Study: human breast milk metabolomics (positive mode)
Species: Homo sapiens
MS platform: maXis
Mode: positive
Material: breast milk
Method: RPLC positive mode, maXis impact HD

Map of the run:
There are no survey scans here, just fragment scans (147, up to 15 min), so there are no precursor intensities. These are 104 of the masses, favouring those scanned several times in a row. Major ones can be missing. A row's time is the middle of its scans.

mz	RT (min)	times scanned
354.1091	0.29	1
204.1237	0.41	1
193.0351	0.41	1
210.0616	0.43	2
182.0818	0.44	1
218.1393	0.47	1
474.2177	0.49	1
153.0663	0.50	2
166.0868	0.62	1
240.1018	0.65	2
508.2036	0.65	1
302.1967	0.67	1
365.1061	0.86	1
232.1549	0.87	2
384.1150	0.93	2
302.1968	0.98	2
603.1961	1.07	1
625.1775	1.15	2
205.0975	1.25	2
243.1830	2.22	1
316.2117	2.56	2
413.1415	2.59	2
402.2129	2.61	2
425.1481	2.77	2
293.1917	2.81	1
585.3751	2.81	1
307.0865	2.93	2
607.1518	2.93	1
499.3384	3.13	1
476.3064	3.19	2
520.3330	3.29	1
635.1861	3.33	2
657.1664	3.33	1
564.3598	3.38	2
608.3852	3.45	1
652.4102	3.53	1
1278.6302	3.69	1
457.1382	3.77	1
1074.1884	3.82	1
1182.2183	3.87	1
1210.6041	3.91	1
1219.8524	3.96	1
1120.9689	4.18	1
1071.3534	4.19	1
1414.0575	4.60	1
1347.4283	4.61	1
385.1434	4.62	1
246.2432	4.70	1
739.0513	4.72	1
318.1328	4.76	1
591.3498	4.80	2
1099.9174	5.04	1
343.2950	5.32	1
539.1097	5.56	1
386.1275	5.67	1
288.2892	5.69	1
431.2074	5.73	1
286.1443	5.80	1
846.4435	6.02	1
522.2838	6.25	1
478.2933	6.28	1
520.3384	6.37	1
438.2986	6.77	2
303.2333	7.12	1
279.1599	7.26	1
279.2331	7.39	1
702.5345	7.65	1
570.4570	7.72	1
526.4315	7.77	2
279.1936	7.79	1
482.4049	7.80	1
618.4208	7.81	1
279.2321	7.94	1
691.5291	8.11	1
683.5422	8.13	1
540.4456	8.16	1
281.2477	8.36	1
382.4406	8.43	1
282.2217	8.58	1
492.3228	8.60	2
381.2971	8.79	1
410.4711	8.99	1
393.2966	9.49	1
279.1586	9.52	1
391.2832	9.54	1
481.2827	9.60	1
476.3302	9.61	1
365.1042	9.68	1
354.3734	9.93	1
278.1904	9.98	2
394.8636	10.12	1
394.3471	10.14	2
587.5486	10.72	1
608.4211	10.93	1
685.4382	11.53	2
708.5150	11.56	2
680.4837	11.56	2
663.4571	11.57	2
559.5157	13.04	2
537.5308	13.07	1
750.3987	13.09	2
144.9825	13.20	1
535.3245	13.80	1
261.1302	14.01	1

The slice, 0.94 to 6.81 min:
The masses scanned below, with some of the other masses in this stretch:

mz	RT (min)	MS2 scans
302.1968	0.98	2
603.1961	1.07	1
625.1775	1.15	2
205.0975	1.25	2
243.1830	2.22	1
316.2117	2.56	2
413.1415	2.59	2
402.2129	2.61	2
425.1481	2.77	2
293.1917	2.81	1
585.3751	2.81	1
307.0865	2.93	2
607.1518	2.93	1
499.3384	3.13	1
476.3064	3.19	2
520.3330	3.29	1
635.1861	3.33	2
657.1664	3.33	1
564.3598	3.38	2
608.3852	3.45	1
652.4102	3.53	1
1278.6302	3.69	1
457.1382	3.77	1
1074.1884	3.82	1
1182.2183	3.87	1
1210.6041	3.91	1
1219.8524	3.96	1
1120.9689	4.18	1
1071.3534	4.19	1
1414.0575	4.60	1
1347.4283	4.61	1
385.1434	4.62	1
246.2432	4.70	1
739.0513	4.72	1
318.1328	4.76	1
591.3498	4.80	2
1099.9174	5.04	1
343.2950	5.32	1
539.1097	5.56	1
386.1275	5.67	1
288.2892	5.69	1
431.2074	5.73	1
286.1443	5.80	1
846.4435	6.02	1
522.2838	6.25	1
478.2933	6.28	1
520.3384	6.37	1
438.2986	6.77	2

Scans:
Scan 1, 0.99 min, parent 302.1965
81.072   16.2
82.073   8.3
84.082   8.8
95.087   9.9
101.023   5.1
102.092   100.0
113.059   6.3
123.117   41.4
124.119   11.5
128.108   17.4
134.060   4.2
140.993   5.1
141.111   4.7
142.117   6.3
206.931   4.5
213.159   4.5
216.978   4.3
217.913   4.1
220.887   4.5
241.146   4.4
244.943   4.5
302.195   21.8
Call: [M+H]+ of C15H27NO5; best candidate, uncertain: CC1(C)CC(OC(=O)CCC(=O)O)CC(C)(C)N1CCO.
Peak assignments: 84.082: C5H10N+; 95.087: C7H11+; 101.023: C4H5O3+; 102.092: C5H12NO+; 113.059: C6H9O2+; 123.117: C9H15+; 128.108: C7H14NO+; 134.060: C8H8NO+; 241.146: C13H21O4+; 302.195: C15H28NO5+ precursor
Structure candidates for C15H27NO5 [M+H]+, most likely first: 61% CC1(C)CC(OC(=O)CCC(=O)O)CC(C)(C)N1CCO; 5% CC1(C)CC(O)CC(C)(C)N1CCOC(=O)CCC(=O)O; 4% CCON1C(C)(C)CC(OC(=O)CCC(=O)O)CC1(C)C; 3% CC(O)N1C(C)(C)CC(OC(=O)CCC(=O)O)CC1(C)C; 27% other

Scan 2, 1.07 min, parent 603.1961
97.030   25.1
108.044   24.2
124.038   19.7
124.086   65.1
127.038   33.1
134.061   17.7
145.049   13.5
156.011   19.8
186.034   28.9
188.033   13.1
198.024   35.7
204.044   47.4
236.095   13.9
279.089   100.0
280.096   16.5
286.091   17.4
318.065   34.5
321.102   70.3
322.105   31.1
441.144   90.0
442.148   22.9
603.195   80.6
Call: [M+H]+ of C24H34N4O12S; a weak lead is Cc1cc(C)nc(NS(=O)(=O)c2ccc(NC3OC(CO)C(OC4OC(CO)C(O)C(O)C4O)C(O)C3O)cc2)n1 or something close to it.
Peak assignments: 108.044: C6H6NO+; 124.086: C6H10N3+; 127.038: C6H7O3+; 134.061: C8H8NO+; 145.049: C6H9O4+; 236.095: C9H18NO4S+; 603.195: C24H35N4O12S+ precursor

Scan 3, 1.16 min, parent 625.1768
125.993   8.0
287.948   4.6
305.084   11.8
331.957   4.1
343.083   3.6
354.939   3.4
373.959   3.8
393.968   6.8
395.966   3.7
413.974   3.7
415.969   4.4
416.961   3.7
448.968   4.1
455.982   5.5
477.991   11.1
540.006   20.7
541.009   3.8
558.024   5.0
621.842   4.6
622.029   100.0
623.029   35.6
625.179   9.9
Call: Appears at about the same time as scan 2, and the two masses fit one molecule, C24H34N4O12S, as [M+H]+ there and [M+Na]+ here. Going by this scan only: The ion is C28H33O16+. Some main peaks are unassigned, so the spectrum may be mixed.

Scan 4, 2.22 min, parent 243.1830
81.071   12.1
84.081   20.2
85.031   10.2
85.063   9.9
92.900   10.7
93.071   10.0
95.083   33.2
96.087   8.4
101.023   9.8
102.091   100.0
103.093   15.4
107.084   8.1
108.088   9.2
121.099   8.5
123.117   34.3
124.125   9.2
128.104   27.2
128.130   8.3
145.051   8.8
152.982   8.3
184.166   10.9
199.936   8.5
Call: Small ions: 123.117 C9H15+, 93.071 C7H9+, 84.081 C5H10N+, 81.071 C6H9+. Often a marker: 84.081 (lysine or pipecolate immonium); isomers are possible. No confident formula. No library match.

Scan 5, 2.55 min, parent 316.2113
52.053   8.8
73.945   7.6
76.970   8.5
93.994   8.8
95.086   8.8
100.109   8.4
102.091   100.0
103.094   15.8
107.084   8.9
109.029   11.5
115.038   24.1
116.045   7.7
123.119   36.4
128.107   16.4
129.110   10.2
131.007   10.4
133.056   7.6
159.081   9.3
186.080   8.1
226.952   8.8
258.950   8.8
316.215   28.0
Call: Ion C16H30NO5+, likely [M+H]+ of C16H29NO5; structure open. This scan alone may not settle the call.
Peak assignments: 93.994: C4NO2+; 95.086: C7H11+; 102.091: C5H12NO+; 107.084: C8H11+; 109.029: C6H5O2+; 115.038: C5H7O3+; 128.107: C7H14NO+; 159.081: C11H11O+; 316.215: C16H30NO5+ precursor
Structure candidates for C16H29NO5 [M+H]+, most likely first: 9% COC(=O)CCC(=O)OCCN1C(C)(C)CC(O)CC1(C)C; 3% CC1(C)CC(OC(=O)CCCC(=O)O)CC(C)(C)N1CCO (in silico); 88% other

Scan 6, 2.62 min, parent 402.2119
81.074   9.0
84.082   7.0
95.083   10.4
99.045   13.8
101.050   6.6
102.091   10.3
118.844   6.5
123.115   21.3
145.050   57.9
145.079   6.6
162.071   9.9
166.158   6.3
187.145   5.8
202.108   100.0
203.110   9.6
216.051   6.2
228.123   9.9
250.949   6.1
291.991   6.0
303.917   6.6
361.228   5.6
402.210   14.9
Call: Ion C19H32NO8+, likely [M+H]+ of C19H31NO8; structure open. Class: Carboxylic acids and derivatives. This scan alone may not settle the call.
Peak assignments: 84.082: C5H10N+; 99.045: C5H7O2+; 102.091: C5H12NO+; 145.050: C6H9O4+; 166.158: C11H20N+; 202.108: C9H16NO4+; 216.051: C8H10NO6+; 228.123: C11H18NO4+; 402.210: C19H32NO8+ precursor
Structure candidates for C19H31NO8 [M+H]+, most likely first: 20% CC1(C)CC(OC(=O)CCC(=O)O)CC(C)(C)N1CCOC(=O)CCC(=O)O (in silico); 80% other

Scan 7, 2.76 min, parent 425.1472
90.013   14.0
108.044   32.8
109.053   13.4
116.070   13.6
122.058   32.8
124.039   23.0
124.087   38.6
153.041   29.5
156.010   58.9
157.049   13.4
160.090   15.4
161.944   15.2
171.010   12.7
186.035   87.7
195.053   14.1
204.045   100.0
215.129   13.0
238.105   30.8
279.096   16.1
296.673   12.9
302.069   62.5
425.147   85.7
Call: Tentative composition C18H25N4O6S+. This scan alone may not settle the call.
Peak assignments: 108.044: C6H6NO+; 124.039: C6H6NO2+; 124.087: C6H10N3+; 160.090: C6H14N3S+; 238.105: C7H16N3O6+; 425.147: C18H25N4O6S+ precursor
Structure candidates for C18H24N4O6S [M+H]+, most likely first: 10% Cc1cc(C)nc(NS(=O)(=O)c2ccc(NC3OC(C)C(O)C(O)C3O)cc2)n1 (in silico); 90% other

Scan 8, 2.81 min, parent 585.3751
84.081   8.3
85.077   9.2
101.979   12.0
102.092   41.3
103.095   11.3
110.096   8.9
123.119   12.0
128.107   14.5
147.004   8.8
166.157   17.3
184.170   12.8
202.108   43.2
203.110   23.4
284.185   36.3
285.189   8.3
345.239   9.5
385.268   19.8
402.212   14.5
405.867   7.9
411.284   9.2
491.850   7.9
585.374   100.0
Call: Tentative composition C30H53N2O9+. This scan alone may not settle the call.
Peak assignments: 84.081: C5H10N+; 85.077: C4H9N2+; 102.092: C5H12NO+; 110.096: C7H12N+; 128.107: C7H14NO+; 147.004: C3H3N2O5+; 184.170: C11H22NO+; 202.108: C9H16NO4+; 284.185: C15H26NO4+; 345.239: C17H33N2O5+; 385.268: C20H37N2O5+; 402.212: C19H32NO8+; 411.284: C22H39N2O5+; 585.374: C30H53N2O9+ precursor

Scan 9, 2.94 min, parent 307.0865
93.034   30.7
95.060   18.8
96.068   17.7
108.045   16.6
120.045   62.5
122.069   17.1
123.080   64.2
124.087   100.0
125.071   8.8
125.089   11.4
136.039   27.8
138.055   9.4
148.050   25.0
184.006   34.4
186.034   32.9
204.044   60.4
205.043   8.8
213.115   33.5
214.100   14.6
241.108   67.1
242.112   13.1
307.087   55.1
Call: [M+H]+ of C13H14N4O3S, probably Cc1cc(C)nc(NS(=O)(=O)c2ccc(NC=O)cc2)n1. Class: Benzene and substituted derivatives.
Peak assignments: 93.034: C6H5O+; 95.060: C5H7N2+; 108.045: C6H6NO+; 120.045: C7H6NO+ (*c1ccc(NC=O)cc1); 123.080: C8H11O+; 124.087: C6H10N3+ (*Nc1nc(C)cc(C)n1); 125.071: C6H9N2O+; 136.039: C7H6NO2+; 138.055: C7H8NO2+; 148.050: C7H6N3O+; 184.006: C7H6NO3S+ (*S(=O)(=O)c1ccc(NC=O)cc1); 186.034: C6H8N3O2S+ (*S(=O)(=O)Nc1nc(C)cc(C)n1); 204.044: C6H10N3O3S+; 205.043: C10H9N2OS+; 213.115: C12H13N4+; 214.100: C12H12N3O+; 241.108: C13H13N4O+; 307.087: C13H15N4O3S+ precursor
Structure candidates for C13H14N4O3S [M+H]+, most likely first: 71% Cc1cc(C)nc(NS(=O)(=O)c2ccc(NC=O)cc2)n1; 29% other

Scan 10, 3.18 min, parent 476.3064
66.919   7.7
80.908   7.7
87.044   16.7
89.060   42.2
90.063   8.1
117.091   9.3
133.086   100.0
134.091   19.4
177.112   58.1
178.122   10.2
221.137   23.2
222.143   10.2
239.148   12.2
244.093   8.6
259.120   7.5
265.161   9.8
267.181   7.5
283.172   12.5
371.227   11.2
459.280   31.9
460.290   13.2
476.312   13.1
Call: [M+NH4]+ of C20H42O11, probably decaethylene glycol, OCCOCCOCCOCCOCCOCCOCCOCCOCCOCCO. Class: Organooxygen compounds.
Peak assignments: 87.044: C4H7O2+; 89.060: C4H9O2+ (*CCOCCO); 117.091: C6H13O2+; 133.086: C6H13O3+ (*CCOCCOCCO); 177.112: C8H17O4+ (*CCOCCOCCOCCO); 178.122: C11H16NO+; 221.137: C10H21O5+ (*CCOCCOCCOCCOCCO); 239.148: C10H23O6+ (*OCCOCCOCCOCCOCCO); 259.120: C12H19O6+; 267.181: C12H27O6+ (*CCOCCOCCOCCOCCOCCO); 371.227: C16H35O9+ (*OCCOCCOCCOCCOCCOCCOCCOCCO); 459.280: C20H43O11+; 476.312: C20H46NO11+ precursor
Structure candidates for C20H42O11 [M+NH4]+, most likely first: 85% decaethylene glycol, OCCOCCOCCOCCOCCOCCOCCOCCOCCOCCO; 15% other

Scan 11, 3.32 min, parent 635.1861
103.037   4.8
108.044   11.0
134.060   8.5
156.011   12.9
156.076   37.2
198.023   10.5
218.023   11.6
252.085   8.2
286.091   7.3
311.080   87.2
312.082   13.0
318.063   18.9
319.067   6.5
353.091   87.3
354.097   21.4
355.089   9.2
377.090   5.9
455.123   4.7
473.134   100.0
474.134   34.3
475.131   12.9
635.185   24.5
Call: Likely COc1cc(NS(=O)(=O)c2ccc(NC3OC(CO)C(OC4OC(CO)C(O)C(O)C4O)C(O)C3O)cc2)nc(OC)n1 or a close isomer (C24H34N4O14S, [M+H]+).
Peak assignments: 134.060: C8H8NO+; 156.011: C6H6NO2S+; 156.076: C6H10N3O2+; 635.185: C24H35N4O14S+ precursor

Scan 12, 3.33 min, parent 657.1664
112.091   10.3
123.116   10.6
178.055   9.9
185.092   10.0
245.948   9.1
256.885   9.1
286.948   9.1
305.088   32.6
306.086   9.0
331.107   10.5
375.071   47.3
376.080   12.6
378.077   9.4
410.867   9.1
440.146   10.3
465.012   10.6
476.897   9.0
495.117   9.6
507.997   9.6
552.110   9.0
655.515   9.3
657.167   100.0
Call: Appears at about the same time as scan 11, and the two masses fit one molecule, C24H34N4O14S, as [M+H]+ there and [M+Na]+ here. [M+Na]+ of C24H34N4O14S; a weak lead is COc1cc(NS(=O)(=O)c2ccc(NC3OC(CO)C(OC4OC(CO)C(O)C(O)C4O)C(O)C3O)cc2)nc(OC)n1 or something close to it. Another ion of the same compound would help confirm this.
Peak assignments: 123.116: C9H15+; 495.117: C18H24N4NaO9S+; 657.167: C24H34N4NaO14S+ precursor

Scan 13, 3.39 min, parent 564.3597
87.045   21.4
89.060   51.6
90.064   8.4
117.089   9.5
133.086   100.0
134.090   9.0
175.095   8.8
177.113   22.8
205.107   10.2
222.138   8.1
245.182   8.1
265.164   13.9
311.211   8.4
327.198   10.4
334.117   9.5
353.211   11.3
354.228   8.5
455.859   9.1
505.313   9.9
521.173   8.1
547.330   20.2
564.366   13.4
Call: [M+NH4]+ of C24H50O13, probably dodecaethylene glycol, OCCOCCOCCOCCOCCOCCOCCOCCOCCOCCOCCOCCO.
Peak assignments: 87.045: C4H7O2+; 89.060: C4H9O2+ (*CCOCCO); 133.086: C6H13O3+ (*CCOCCOCCO); 177.113: C8H17O4+ (*CCOCCOCCOCCO); 205.107: C9H17O5+; 265.164: C12H25O6+ (*CCOCCOCCOCCOCCOCCO); 547.330: C24H51O13+; 564.366: C24H54NO13+ precursor
Structure candidates for C24H50O13 [M+NH4]+, most likely first: 81% dodecaethylene glycol, OCCOCCOCCOCCOCCOCCOCCOCCOCCOCCOCCOCCO; 7% COC(COCCOCCOCCOCCOCCOCCOCCOCCOCCOCCO)OC; 3% OCCOCCOCCOCCOCCOCCCCOCCOCCOCCOCCOCCOO; 9% other

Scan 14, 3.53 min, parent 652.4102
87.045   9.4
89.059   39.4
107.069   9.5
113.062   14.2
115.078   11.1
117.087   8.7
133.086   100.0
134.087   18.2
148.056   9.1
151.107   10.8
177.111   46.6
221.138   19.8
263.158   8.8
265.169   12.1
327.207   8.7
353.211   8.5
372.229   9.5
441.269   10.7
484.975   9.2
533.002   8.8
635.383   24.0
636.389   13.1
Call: [M+NH4]+ of C28H58O15, probably HO-PEG14-OH, OCCOCCOCCOCCOCCOCCOCCOCCOCCOCCOCCOCCOCCOCCO. Class: Organooxygen compounds.
Peak assignments: 87.045: C4H7O2+; 89.059: C4H9O2+ (*CCOCCO); 107.069: C4H11O3+ (*OCCOCCO); 133.086: C6H13O3+ (*CCOCCOCCO); 177.111: C8H17O4+ (*CCOCCOCCOCCO); 221.138: C10H21O5+ (*CCOCCOCCOCCOCCO); 353.211: C23H29O3+; 635.383: C28H59O15+
Structure candidates for C28H58O15 [M+NH4]+, most likely first: 79% HO-PEG14-OH, OCCOCCOCCOCCOCCOCCOCCOCCOCCOCCOCCOCCOCCOCCO; 21% other

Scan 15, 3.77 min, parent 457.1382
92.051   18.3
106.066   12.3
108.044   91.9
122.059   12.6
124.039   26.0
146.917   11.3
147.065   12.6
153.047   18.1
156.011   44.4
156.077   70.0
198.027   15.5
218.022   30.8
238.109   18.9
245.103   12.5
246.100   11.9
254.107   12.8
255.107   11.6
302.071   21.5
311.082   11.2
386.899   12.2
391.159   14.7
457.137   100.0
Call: Ion C18H25N4O8S+, likely [M+H]+ of C18H24N4O8S; structure open. Class: Benzene and substituted derivatives. This scan alone may not settle the call.
Peak assignments: 92.051: C6H6N+; 106.066: C7H8N+; 108.044: C6H6NO+; 124.039: C6H6NO2+; 147.065: C6H11O4+; 153.047: C7H9N2S+; 156.011: C6H6NO2S+; 156.077: C6H10N3O2+; 198.027: C4H8NO8+; 254.107: C9H20NO5S+; 302.071: C12H16NO6S+; 311.082: C12H15N4O4S+; 391.159: C18H23N4O6+; 457.137: C18H25N4O8S+ precursor
Structure candidates for C18H24N4O8S [M+H]+, most likely first: 19% COc1cc(NS(=O)(=O)c2ccc(NC3OC(C)C(O)C(O)C3O)cc2)nc(OC)n1 (in silico); 81% other

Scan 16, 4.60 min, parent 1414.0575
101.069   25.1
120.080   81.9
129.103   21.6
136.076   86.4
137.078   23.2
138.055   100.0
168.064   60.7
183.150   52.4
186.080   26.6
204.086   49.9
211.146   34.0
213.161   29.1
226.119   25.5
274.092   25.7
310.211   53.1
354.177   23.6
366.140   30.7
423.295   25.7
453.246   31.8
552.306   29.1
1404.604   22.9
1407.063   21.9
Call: Small ions: 101.069 C4H9N2O+. No confident formula. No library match.

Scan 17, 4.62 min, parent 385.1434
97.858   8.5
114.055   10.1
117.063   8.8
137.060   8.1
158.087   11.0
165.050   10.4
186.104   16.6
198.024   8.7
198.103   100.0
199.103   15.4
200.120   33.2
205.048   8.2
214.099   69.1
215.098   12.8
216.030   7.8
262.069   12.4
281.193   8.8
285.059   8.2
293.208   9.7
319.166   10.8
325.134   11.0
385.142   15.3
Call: Ion C18H21N6O2S+, likely [M+H]+ of C18H20N6O2S; structure open. This scan alone may not settle the call.
Peak assignments: 114.055: C5H8NO2+; 186.104: C11H12N3+; 200.120: C12H14N3+; 205.048: C7H5N6O2+; 214.099: C12H12N3O+; 319.166: C18H19N6+; 385.142: C18H21N6O2S+ precursor
Structure candidates for C18H20N6O2S [M+H]+, most likely first: 14% Cc1cc(C)nc(Nc2ccc(S(=O)(=O)Nc3nc(C)cc(C)n3)cc2)n1 (in silico); 86% other

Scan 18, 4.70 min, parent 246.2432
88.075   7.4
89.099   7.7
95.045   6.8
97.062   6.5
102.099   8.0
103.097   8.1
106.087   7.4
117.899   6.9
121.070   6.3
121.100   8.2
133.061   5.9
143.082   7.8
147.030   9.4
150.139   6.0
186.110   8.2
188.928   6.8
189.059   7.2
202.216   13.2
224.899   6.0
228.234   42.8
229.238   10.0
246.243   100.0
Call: Tentative composition C14H32NO2+.

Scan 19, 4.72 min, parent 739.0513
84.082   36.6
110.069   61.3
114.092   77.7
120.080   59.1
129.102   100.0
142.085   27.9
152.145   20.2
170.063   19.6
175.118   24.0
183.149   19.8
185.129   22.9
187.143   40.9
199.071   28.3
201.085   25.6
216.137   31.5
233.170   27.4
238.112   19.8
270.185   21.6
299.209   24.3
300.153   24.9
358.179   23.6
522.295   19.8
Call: Small ions: 84.082 C5H10N+. Often a marker: 84.082 (lysine or pipecolate immonium); isomers are possible. No confident formula. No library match.

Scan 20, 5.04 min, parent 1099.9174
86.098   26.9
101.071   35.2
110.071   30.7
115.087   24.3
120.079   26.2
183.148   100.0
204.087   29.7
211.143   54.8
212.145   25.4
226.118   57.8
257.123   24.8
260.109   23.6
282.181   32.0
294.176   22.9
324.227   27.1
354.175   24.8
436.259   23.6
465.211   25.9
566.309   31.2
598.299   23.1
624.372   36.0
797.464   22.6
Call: Small ions: 115.087 C5H11N2O+, 101.071 C4H9N2O+. No confident formula. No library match.

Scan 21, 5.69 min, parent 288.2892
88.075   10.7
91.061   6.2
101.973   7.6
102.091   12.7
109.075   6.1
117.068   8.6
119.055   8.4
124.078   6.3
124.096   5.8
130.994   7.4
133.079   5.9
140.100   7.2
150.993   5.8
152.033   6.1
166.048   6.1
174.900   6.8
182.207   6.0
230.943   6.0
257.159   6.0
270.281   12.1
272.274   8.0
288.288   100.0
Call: Tentative composition C17H38NO2+.

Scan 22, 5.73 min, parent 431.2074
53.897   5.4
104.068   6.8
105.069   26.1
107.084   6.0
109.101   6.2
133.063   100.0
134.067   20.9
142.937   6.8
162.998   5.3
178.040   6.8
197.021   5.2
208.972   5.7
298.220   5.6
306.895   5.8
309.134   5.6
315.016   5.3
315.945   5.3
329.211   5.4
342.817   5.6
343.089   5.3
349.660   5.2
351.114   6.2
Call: Tentative composition C24H31O7+.
Peak assignments: 105.069: C8H9+; 107.084: C8H11+; 109.101: C8H13+; 133.063: C9H9O+; 309.134: C16H21O6+; 329.211: C21H29O3+

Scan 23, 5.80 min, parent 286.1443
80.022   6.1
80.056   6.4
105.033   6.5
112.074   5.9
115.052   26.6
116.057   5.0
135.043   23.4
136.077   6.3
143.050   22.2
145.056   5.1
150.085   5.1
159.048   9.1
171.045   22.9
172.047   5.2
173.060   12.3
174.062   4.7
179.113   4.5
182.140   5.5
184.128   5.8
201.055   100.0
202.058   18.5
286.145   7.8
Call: The ion is C17H20NO3+. This scan alone may not settle the call.
Peak assignments: 105.033: C7H5O+; 135.043: C8H7O2+; 136.077: C8H10NO+; 143.050: C10H7O+; 171.045: C11H7O2+; 173.060: C11H9O2+; 201.055: C12H9O3+; 286.145: C17H20NO3+ precursor

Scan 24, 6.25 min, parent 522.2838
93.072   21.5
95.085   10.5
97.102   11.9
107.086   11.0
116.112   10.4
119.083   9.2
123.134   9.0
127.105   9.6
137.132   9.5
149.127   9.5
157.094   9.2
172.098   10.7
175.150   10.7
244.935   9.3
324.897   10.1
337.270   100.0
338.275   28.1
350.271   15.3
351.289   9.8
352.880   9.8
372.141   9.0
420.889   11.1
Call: Tentative composition C24H45NO9P+.

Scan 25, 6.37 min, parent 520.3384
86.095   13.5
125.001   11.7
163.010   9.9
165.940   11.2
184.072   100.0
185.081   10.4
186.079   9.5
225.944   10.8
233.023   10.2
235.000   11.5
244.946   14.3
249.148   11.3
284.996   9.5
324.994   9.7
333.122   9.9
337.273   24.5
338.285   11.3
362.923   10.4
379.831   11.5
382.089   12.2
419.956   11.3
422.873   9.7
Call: Ion C26H51NO7P+, likely [M+H]+ of C26H50NO7P; structure open. This scan alone may not settle the call.
Peak assignments: 86.095: C5H12N+; 125.001: C2H6O4P+; 184.072: C5H15NO4P+; 185.081: C9H13O4+; 235.000: C7H8O7P+; 249.148: C15H21O3+; 337.273: C21H37O3+

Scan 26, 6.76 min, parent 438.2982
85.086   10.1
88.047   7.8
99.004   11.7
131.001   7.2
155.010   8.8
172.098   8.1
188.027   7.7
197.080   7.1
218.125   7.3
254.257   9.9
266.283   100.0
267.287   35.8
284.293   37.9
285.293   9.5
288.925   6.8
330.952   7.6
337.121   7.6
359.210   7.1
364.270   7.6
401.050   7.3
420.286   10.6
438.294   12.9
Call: Tentatively the lipid LPE O-16:1 (C21H44NO6P, [M+H]+).
Peak assignments: 155.010: C3H8O5P+; 172.098: C8H14NO3+; 266.283: C18H36N+; 284.293: C18H38NO+; 420.286: C21H43NO5P+

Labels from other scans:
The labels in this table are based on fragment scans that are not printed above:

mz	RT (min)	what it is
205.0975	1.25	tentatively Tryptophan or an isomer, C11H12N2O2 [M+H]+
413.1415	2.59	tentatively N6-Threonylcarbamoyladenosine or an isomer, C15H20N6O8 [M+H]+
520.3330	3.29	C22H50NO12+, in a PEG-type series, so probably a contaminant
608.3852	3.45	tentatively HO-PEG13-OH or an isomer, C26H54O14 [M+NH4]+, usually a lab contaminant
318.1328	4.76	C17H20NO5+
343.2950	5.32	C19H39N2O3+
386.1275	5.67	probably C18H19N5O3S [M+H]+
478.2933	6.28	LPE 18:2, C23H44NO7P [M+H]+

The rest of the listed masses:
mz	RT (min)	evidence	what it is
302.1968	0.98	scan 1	tentatively CC1(C)CC(OC(=O)CCC(=O)O)CC(C)(C)N1CCO, C15H27NO5 [M+H]+, usually a lab contaminant
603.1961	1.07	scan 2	tentatively Cc1cc(C)nc(NS(=O)(=O)c2ccc(NC3OC(CO)C(OC4OC(CO)C(O)C(O)C4O)C(O)C3O)cc2)n1 or an isomer, C24H34N4O12S [M+H]+
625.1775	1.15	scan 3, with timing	probably C28H33O16+ (the spectrum may be mixed), though it may just be [M+Na]+ of the molecule that gives 603.1961 (C24H34N4O12S)
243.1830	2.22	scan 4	no label
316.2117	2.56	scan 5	probably C16H29NO5 [M+H]+
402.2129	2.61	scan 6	probably C19H31NO8 [M+H]+
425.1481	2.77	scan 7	tentatively C18H25N4O6S+
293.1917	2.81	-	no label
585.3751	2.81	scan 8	tentatively C30H53N2O9+
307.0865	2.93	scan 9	likely Cc1cc(C)nc(NS(=O)(=O)c2ccc(NC=O)cc2)n1, C13H14N4O3S [M+H]+
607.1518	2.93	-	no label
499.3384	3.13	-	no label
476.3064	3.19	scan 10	likely decaethylene glycol, C20H42O11 [M+NH4]+, usually a lab contaminant
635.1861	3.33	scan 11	likely COc1cc(NS(=O)(=O)c2ccc(NC3OC(CO)C(OC4OC(CO)C(O)C(O)C4O)C(O)C3O)cc2)nc(OC)n1 or an isomer, C24H34N4O14S [M+H]+
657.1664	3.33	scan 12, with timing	probably [M+Na]+ of the molecule that gives 635.1861 (C24H34N4O14S)
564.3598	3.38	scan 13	likely dodecaethylene glycol, C24H50O13 [M+NH4]+, usually a lab contaminant
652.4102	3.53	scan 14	likely HO-PEG14-OH, C28H58O15 [M+NH4]+, usually a lab contaminant
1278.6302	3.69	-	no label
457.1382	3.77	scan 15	probably C18H24N4O8S [M+H]+
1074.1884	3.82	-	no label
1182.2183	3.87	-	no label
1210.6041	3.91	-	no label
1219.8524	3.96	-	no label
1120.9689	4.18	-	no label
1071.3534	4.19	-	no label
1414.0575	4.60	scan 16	no label
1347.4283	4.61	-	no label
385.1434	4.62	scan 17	probably C18H20N6O2S [M+H]+
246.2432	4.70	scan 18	tentatively C14H32NO2+
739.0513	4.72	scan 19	no label
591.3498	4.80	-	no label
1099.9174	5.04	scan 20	no label
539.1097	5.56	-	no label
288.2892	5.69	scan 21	tentatively C17H38NO2+
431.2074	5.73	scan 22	tentatively C24H31O7+
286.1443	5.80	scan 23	probably C17H20NO3+
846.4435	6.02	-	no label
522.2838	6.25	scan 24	tentatively C24H45NO9P+
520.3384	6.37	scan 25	probably C26H50NO7P [M+H]+
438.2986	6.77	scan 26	tentatively LPE O-16:1, C21H44NO6P [M+H]+

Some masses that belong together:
- At 3.33 min, 2 masses probably come from one molecule, likely COc1cc(NS(=O)(=O)c2ccc(NC3OC(CO)C(OC4OC(CO)C(O)C(O)C4O)C(O)C3O)cc2)nc(OC)n1 or an isomer (C24H34N4O14S): 635.1861 [M+H]+ and 657.1664 [M+Na]+.